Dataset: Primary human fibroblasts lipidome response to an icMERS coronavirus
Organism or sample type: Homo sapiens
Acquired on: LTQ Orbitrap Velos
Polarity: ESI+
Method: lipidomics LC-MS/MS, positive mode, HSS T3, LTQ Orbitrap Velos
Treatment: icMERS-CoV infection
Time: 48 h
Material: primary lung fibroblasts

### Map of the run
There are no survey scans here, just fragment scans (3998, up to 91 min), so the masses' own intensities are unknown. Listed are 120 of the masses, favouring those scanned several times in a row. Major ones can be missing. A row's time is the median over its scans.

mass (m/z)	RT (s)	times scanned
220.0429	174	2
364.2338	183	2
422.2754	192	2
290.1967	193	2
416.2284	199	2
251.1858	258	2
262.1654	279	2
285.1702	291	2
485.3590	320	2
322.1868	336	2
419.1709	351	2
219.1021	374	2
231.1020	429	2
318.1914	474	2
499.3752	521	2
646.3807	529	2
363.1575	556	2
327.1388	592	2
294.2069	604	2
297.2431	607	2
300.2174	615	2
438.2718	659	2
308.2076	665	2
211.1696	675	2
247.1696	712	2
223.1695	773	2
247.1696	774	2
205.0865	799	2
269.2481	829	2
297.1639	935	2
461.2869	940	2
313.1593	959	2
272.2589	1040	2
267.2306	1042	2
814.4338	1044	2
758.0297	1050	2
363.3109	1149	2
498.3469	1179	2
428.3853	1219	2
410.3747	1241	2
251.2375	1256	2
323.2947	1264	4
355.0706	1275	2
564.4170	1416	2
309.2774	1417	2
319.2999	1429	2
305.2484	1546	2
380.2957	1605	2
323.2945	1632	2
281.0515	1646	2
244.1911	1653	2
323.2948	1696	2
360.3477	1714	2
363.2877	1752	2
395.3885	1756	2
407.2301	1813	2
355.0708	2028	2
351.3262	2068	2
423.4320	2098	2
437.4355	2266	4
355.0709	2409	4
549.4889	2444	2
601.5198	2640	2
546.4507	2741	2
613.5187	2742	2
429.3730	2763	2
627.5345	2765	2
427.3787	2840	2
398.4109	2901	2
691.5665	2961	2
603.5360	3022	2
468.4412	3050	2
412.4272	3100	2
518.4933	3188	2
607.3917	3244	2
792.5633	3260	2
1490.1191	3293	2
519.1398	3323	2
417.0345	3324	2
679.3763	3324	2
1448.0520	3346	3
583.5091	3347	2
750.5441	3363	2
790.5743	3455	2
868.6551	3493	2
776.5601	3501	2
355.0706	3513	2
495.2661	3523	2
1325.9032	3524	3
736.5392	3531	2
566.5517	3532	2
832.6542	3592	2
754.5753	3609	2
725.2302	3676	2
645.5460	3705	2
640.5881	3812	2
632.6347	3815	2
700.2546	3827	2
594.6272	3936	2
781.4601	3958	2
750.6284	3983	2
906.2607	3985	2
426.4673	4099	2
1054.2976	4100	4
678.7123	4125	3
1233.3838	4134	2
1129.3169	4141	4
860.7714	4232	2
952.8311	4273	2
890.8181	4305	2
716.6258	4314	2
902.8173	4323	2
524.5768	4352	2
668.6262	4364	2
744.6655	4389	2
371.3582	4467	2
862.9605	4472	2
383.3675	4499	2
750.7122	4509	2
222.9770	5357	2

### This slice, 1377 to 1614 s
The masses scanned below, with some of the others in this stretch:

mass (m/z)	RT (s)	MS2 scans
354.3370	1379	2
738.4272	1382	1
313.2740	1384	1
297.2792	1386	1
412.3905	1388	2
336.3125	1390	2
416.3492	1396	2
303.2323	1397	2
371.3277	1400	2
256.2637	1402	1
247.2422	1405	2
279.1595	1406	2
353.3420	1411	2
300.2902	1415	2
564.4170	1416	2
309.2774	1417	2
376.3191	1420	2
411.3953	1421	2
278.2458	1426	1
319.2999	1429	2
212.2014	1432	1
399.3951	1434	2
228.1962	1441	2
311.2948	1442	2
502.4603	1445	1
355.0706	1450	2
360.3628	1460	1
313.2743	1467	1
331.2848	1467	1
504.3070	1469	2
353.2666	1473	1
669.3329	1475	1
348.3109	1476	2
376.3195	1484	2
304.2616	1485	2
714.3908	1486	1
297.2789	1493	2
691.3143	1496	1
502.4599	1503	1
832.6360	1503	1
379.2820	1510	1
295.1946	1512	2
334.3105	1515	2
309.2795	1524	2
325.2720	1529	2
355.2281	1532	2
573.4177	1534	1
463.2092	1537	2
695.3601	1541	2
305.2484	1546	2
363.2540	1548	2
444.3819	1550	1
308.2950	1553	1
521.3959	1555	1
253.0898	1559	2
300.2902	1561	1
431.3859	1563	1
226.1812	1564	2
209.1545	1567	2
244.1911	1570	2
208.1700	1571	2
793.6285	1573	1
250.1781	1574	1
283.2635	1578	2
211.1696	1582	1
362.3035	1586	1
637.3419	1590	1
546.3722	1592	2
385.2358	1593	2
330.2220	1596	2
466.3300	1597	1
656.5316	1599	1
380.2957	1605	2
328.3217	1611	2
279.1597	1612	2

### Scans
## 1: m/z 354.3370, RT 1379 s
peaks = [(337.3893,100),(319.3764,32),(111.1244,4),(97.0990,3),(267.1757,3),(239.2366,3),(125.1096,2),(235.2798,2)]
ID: Ion formula probably C22H44NO2+. Some main peaks are unassigned, so the spectrum may be mixed.

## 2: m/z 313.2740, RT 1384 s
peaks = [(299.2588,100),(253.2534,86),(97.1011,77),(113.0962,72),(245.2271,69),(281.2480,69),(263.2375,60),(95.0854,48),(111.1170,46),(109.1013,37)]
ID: Likely formula C19H36O3 ([M+H]+, ion C19H37O3+). Confidence 0.89. Likely class: Fatty Acyls.
Fragment ions:
m/z 95.0854 C7H11+
m/z 97.1011 C7H13+
m/z 109.1013 C8H13+
m/z 111.1170 C8H15+
m/z 113.0962 C7H13O+
m/z 245.2271 C18H29+
m/z 253.2534 C17H33O+ loss of C2H4O2
m/z 263.2375 C18H31O+
m/z 281.2480 C18H33O2+ loss of CH4O
m/z 299.2588 C18H35O3+ loss of CH2

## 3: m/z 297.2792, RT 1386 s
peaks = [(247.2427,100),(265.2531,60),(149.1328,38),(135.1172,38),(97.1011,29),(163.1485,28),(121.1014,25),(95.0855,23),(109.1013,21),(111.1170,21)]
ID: Likely formula C19H36O2 ([M+H]+, ion C19H37O2+). Confidence 0.97.
Fragment ions:
m/z 95.0855 C7H11+
m/z 97.1011 C7H13+
m/z 109.1013 C8H13+
m/z 111.1170 C8H15+
m/z 121.1014 C9H13+
m/z 135.1172 C10H15+
m/z 149.1328 C11H17+
m/z 163.1485 C12H19+
m/z 247.2427 C18H31+
m/z 265.2531 C18H33O+ loss of CH4O

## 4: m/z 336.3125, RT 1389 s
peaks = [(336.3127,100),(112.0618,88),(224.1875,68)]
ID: [M+H]+ of C19H37N5; best candidate, uncertain: CC(C)(C)CC(C)(C)Nc1ncnc(NC(C)(C)CC(C)(C)C)n1. Confidence 0.51.
Fragment ions:
m/z 224.1875 C11H22N5+
m/z 336.3127 C19H38N5+ precursor
Chance of each structure for C19H37N5 [M+H]+:
CC(C)(C)CC(C)(C)Nc1ncnc(NC(C)(C)CC(C)(C)C)n1 (51%)
2-N,4-N-bis(2-ethylhexyl)-1,3,5-triazine-2,4-diamine, CCCCC(CC)CNc1ncnc(NCC(CC)CCCC)n1 (6%)
CCC(C)(C)C(C)(C)Nc1ncnc(NC(C)(C)C(C)(C)CC)n1 (3%)
something else (40%)

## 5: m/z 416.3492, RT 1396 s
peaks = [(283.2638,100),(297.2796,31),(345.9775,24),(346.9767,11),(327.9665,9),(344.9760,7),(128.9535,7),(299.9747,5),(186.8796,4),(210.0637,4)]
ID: Ranked ion formulas (unconfirmed): C22H46N3O4+ 0.14. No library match.

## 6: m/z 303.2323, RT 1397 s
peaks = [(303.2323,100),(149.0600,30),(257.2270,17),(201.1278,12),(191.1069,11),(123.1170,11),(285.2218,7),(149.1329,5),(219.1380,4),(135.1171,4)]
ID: Composition C20H31O2+; not identified further. Confidence 0.99.
Fragment ions:
m/z 123.1170 C9H15+
m/z 135.1171 C10H15+
m/z 149.0600 C9H9O2+
m/z 149.1329 C11H17+
m/z 191.1069 C12H15O2+
m/z 201.1278 C14H17O+
m/z 219.1380 C14H19O2+ loss of C6H12
m/z 257.2270 C19H29+ loss of CH2O2
m/z 285.2218 C20H29O+ loss of H2O
m/z 303.2323 C20H31O2+ precursor

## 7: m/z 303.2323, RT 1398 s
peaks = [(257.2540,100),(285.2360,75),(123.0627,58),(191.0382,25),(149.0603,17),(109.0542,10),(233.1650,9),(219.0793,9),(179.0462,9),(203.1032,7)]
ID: Composition C20H31O2+; not identified further. This scan alone may not settle the call. Some main peaks are unassigned, so the spectrum may be mixed.

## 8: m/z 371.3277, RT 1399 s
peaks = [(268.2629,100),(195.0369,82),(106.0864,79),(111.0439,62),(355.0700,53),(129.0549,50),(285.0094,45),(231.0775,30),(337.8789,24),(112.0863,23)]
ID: Ion formula probably C21H43N2O3+.

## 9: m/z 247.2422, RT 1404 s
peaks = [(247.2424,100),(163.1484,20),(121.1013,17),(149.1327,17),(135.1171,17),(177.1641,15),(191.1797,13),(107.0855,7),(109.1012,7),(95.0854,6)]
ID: Composition C18H31+; not identified further. Confidence 1.00.
Fragment ions:
m/z 95.0854 C7H11+
m/z 107.0855 C8H11+
m/z 109.1012 C8H13+
m/z 121.1013 C9H13+
m/z 135.1171 C10H15+
m/z 149.1327 C11H17+ loss of C7H14
m/z 163.1484 C12H19+ loss of C6H12
m/z 177.1641 C13H21+ loss of C5H10
m/z 191.1797 C14H23+ loss of C4H8
m/z 247.2424 C18H31+ precursor

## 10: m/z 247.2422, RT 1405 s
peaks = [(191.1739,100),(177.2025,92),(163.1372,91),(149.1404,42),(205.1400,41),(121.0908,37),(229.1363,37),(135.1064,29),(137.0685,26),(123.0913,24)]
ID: Composition C18H31+; not identified further. This scan alone may not settle the call. Some main peaks are unassigned, so the spectrum may be mixed.

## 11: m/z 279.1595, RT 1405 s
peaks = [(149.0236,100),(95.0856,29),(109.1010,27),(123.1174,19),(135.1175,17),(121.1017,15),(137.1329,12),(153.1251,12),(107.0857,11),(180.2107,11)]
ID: Likely formula C16H22O4 ([M+H]+, ion C16H23O4+). Confidence 0.93. Likely class: Benzene and substituted derivatives.
Fragment ions:
m/z 95.0856 C7H11+
m/z 107.0857 C8H11+
m/z 109.1010 C8H13+
m/z 121.1017 C9H13+
m/z 123.1174 C9H15+
m/z 135.1175 C10H15+
m/z 137.1329 C10H17+
m/z 149.0236 C8H5O3+

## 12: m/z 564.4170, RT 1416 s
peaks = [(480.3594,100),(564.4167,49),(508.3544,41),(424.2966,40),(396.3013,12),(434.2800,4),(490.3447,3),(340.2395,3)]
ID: Ion formula probably C35H54N3O3+. Confidence 0.52.
Fragment ions:
m/z 396.3013 C25H38N3O+
m/z 424.2966 C26H38N3O2+
m/z 480.3594 C30H46N3O2+ loss of C5H8O
m/z 508.3544 C31H46N3O3+ loss of C4H8
m/z 564.4167 C35H54N3O3+ precursor

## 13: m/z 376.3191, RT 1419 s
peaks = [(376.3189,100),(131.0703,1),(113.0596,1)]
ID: Composition C22H43NNaO2+; not identified further. Another ion of the same compound would help confirm this. Confidence 0.96.
Fragment ions:
m/z 113.0596 C6H9O2+
m/z 376.3189 C22H43NNaO2+ precursor

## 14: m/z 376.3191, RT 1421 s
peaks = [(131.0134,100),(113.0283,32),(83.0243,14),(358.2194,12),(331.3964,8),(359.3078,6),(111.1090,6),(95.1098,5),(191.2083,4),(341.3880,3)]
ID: Composition C22H43NNaO2+; not identified further. Another ion of the same compound would help confirm this.

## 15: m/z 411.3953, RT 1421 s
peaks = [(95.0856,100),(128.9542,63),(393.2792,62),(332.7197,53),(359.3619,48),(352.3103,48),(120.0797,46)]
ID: Ion formula probably C25H51N2O2+. This scan alone may not settle the call.

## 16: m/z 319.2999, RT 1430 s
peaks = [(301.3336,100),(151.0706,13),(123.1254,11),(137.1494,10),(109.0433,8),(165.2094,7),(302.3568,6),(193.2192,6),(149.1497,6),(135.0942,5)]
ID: Composition C22H39O+; not identified further. This scan alone may not settle the call. Some main peaks are unassigned, so the spectrum may be mixed.

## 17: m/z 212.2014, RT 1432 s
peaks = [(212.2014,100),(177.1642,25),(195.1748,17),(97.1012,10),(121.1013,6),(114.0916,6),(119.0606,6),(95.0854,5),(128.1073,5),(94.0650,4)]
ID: Composition C13H26NO+; not identified further. Confidence 0.99.
Fragment ions:
m/z 94.0650 C6H8N+
m/z 95.0854 C7H11+
m/z 97.1012 C7H13+
m/z 114.0916 C6H12NO+ loss of C7H14
m/z 128.1073 C7H14NO+ loss of C6H12
m/z 177.1642 C13H21+ loss of H2O + NH3
m/z 195.1748 C13H23O+ loss of NH3
m/z 212.2014 C13H26NO+ precursor

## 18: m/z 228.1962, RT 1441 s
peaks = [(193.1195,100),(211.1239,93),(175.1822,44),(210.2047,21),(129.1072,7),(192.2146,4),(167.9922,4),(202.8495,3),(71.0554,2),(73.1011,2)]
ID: Ion formula probably C13H26NO2+. Some main peaks are unassigned, so the spectrum may be mixed.

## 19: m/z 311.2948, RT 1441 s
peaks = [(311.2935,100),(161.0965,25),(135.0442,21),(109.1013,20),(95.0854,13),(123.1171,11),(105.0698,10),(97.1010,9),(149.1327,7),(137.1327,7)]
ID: Likely formula C20H38O2 ([M+H]+, ion C20H39O2+). Confidence 0.79.
Fragment ions:
m/z 95.0854 C7H11+
m/z 97.1010 C7H13+
m/z 105.0698 C8H9+
m/z 109.1013 C8H13+
m/z 123.1171 C9H15+
m/z 137.1327 C10H17+
m/z 149.1327 C11H17+
m/z 311.2935 C20H39O2+ precursor

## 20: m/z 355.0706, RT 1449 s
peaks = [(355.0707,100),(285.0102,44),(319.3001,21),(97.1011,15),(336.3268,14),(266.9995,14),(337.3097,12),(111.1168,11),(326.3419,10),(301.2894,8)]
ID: Reads as siloxane background ion. This scan alone may not settle the call. Confidence 0.93.

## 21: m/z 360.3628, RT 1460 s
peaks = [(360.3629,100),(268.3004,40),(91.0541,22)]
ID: Cetalkonium, CCCCCCCCCCCCCCCC[N+](C)(C)Cc1ccccc1 or a close isomer (C25H46N, [M]+). Confidence 0.93.
Fragment ions:
m/z 91.0541 C7H7+
m/z 268.3004 C18H38N+ loss of C7H8
m/z 360.3629 C25H46N+ precursor

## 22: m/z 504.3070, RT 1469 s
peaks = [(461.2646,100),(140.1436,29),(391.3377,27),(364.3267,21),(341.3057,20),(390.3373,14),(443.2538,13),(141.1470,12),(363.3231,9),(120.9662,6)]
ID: C23H48NO7P, [M+Na]+: LPE 18:0 or an isomer (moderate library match).
Fragment ions:
m/z 341.3057 C21H41O3+
m/z 443.2538 C21H41NaO6P+ loss of C2H7NO
m/z 461.2646 C21H43NaO7P+ loss of C2H5N

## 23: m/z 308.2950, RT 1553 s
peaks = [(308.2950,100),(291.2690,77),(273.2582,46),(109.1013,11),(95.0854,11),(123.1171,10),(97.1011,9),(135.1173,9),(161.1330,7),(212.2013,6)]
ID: Composition C20H38NO+; not identified further. Confidence 0.99.
Fragment ions:
m/z 95.0854 C7H11+
m/z 97.1011 C7H13+
m/z 109.1013 C8H13+
m/z 123.1171 C9H15+
m/z 135.1173 C10H15+
m/z 161.1330 C12H17+
m/z 212.2013 C13H26NO+ loss of C7H12
m/z 273.2582 C20H33+ loss of H2O + NH3
m/z 291.2690 C20H35O+ loss of NH3
m/z 308.2950 C20H38NO+ precursor

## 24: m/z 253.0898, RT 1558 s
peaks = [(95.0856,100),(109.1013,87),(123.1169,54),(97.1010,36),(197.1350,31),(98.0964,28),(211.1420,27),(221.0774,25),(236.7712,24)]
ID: Small ions: 123.1169 C9H15+, 109.1013 C8H13+, 97.1010 C7H13+, 95.0856 C7H11+. Formula: undetermined. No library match.

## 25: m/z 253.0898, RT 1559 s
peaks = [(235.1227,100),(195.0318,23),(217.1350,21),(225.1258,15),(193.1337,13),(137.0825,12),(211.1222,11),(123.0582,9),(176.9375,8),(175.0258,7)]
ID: Small ions: 137.0825 C6H9N4+. Formula: undetermined. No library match.

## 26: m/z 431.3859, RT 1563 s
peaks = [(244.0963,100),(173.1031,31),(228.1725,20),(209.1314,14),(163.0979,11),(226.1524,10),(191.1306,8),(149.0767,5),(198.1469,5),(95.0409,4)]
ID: Small ions: 173.1031 C6H13N4O2+, 163.0979 C8H11N4+. Formula: undetermined. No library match.

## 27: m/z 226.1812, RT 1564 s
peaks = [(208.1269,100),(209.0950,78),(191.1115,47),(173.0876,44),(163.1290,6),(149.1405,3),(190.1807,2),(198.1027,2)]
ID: Composition C13H24NO2+; not identified further. This scan alone may not settle the call. Some main peaks are unassigned, so the spectrum may be mixed.

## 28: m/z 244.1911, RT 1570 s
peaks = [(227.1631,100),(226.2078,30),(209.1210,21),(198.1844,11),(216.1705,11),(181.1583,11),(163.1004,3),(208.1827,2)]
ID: Ion formula probably C13H26NO3+. This scan alone may not settle the call.

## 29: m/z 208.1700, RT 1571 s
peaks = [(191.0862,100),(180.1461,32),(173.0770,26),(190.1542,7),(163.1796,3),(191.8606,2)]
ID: Ion formula probably C13H22NO+. This scan alone may not settle the call. Some main peaks are unassigned, so the spectrum may be mixed.

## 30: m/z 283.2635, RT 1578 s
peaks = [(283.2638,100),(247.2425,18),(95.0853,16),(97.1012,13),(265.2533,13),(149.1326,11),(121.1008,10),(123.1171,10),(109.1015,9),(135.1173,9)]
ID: Likely formula C18H34O2 ([M+H]+, ion C18H35O2+). Confidence 0.74.
Fragment ions:
m/z 95.0853 C7H11+
m/z 97.1012 C7H13+
m/z 109.1015 C8H13+
m/z 121.1008 C9H13+
m/z 123.1171 C9H15+
m/z 135.1173 C10H15+
m/z 149.1326 C11H17+
m/z 247.2425 C18H31+ loss of 2 H2O
m/z 265.2533 C18H33O+ loss of H2O
m/z 283.2638 C18H35O2+ precursor

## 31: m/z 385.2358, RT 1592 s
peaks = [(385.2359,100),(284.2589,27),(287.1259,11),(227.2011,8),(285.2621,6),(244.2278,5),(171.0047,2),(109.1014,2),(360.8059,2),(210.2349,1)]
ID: Ion formula probably C22H34NaO4+.

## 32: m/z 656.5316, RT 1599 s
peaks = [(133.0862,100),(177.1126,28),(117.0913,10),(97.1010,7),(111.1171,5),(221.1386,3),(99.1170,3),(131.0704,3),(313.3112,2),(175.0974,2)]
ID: Likely formula C34H70O10 ([M+NH4]+, ion C34H74NO10+). Confidence 0.99. Likely class: Organooxygen compounds.
Fragment ions:
m/z 97.1010 C7H13+
m/z 111.1171 C8H15+
m/z 117.0913 C6H13O2+
Chance of each structure for C34H70O10 [M+NH4]+:
CCCCCCCCCCCCCCCCOCCOCCOCCOCCOCCOCCOCCOCCOCCO (57%)
something else (43%)

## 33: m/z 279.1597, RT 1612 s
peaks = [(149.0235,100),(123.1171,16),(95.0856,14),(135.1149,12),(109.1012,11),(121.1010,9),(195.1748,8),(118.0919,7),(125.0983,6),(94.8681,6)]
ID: Likely formula C16H22O4 ([M+H]+, ion C16H23O4+). Confidence 0.95. Likely class: Benzene and substituted derivatives.
Fragment ions:
m/z 95.0856 C7H11+
m/z 109.1012 C8H13+
m/z 121.1010 C9H13+
m/z 123.1171 C9H15+
m/z 149.0235 C8H5O3+
m/z 195.1748 C13H23O+ loss of C3O3

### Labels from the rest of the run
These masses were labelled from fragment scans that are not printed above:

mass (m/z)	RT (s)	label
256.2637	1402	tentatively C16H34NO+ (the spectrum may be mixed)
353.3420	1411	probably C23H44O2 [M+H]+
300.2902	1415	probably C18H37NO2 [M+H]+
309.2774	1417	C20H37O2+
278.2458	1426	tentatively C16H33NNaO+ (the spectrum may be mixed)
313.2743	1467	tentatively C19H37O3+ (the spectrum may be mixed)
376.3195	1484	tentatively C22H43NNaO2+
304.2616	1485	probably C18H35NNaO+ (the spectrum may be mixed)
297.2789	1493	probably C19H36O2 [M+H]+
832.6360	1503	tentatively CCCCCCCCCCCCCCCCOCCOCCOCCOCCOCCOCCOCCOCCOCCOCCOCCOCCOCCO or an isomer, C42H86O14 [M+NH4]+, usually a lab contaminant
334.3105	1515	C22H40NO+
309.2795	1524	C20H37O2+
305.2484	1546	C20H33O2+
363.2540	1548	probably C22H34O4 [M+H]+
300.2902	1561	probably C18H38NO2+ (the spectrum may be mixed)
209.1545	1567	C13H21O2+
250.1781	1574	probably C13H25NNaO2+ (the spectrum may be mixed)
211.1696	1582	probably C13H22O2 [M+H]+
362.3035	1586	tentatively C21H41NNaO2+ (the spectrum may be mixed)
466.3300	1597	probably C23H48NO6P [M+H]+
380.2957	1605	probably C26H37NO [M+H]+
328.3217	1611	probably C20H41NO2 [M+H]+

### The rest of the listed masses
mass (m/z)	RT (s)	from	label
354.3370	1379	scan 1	tentatively C22H44NO2+ (the spectrum may be mixed)
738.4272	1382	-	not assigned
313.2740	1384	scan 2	probably C19H36O3 [M+H]+
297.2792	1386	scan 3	probably C19H36O2 [M+H]+
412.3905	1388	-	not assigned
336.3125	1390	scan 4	tentatively CC(C)(C)CC(C)(C)Nc1ncnc(NC(C)(C)CC(C)(C)C)n1, C19H37N5 [M+H]+, usually a lab contaminant
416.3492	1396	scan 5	not assigned
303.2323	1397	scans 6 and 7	C20H31O2+
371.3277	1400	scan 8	tentatively C21H43N2O3+
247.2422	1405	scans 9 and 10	C18H31+
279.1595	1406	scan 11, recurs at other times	probably C16H22O4 [M+H]+ (perhaps background, or a peak's tail)
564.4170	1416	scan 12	tentatively C35H54N3O3+
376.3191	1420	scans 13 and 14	probably C22H43NNaO2+
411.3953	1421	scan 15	tentatively C25H51N2O2+
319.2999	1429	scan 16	probably C22H39O+ (the spectrum may be mixed)
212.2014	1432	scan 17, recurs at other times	C13H26NO+ (perhaps background, or a peak's tail)
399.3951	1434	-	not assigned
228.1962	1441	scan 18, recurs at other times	tentatively C13H26NO2+ (the spectrum may be mixed) (perhaps background, or a peak's tail)
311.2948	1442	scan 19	probably C20H38O2 [M+H]+
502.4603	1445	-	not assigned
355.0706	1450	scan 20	probably a siloxane background ion
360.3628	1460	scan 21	Cetalkonium or an isomer, C25H46N [M]+, usually a lab contaminant
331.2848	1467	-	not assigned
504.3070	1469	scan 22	tentatively LPE 18:0 or an isomer, C23H48NO7P [M+Na]+
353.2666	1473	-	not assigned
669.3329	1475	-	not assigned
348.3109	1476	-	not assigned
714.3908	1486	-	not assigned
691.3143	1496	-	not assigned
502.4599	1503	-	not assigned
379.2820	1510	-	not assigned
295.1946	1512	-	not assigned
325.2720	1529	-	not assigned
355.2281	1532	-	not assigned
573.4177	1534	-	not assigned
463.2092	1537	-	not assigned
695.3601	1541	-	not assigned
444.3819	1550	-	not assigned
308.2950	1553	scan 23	C20H38NO+
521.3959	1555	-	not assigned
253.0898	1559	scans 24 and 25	not assigned
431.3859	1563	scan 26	not assigned
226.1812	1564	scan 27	probably C13H24NO2+ (the spectrum may be mixed)
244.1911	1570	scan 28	tentatively C13H26NO3+
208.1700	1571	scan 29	tentatively C13H22NO+ (the spectrum may be mixed)
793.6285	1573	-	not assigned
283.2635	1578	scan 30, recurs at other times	probably C18H34O2 [M+H]+ (perhaps background, or a peak's tail)
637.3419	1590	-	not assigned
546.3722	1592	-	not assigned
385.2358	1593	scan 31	tentatively C22H34NaO4+
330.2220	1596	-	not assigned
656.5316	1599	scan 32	probably C34H70O10 [M+NH4]+
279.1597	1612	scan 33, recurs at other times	probably C16H22O4 [M+H]+ (perhaps background, or a peak's tail)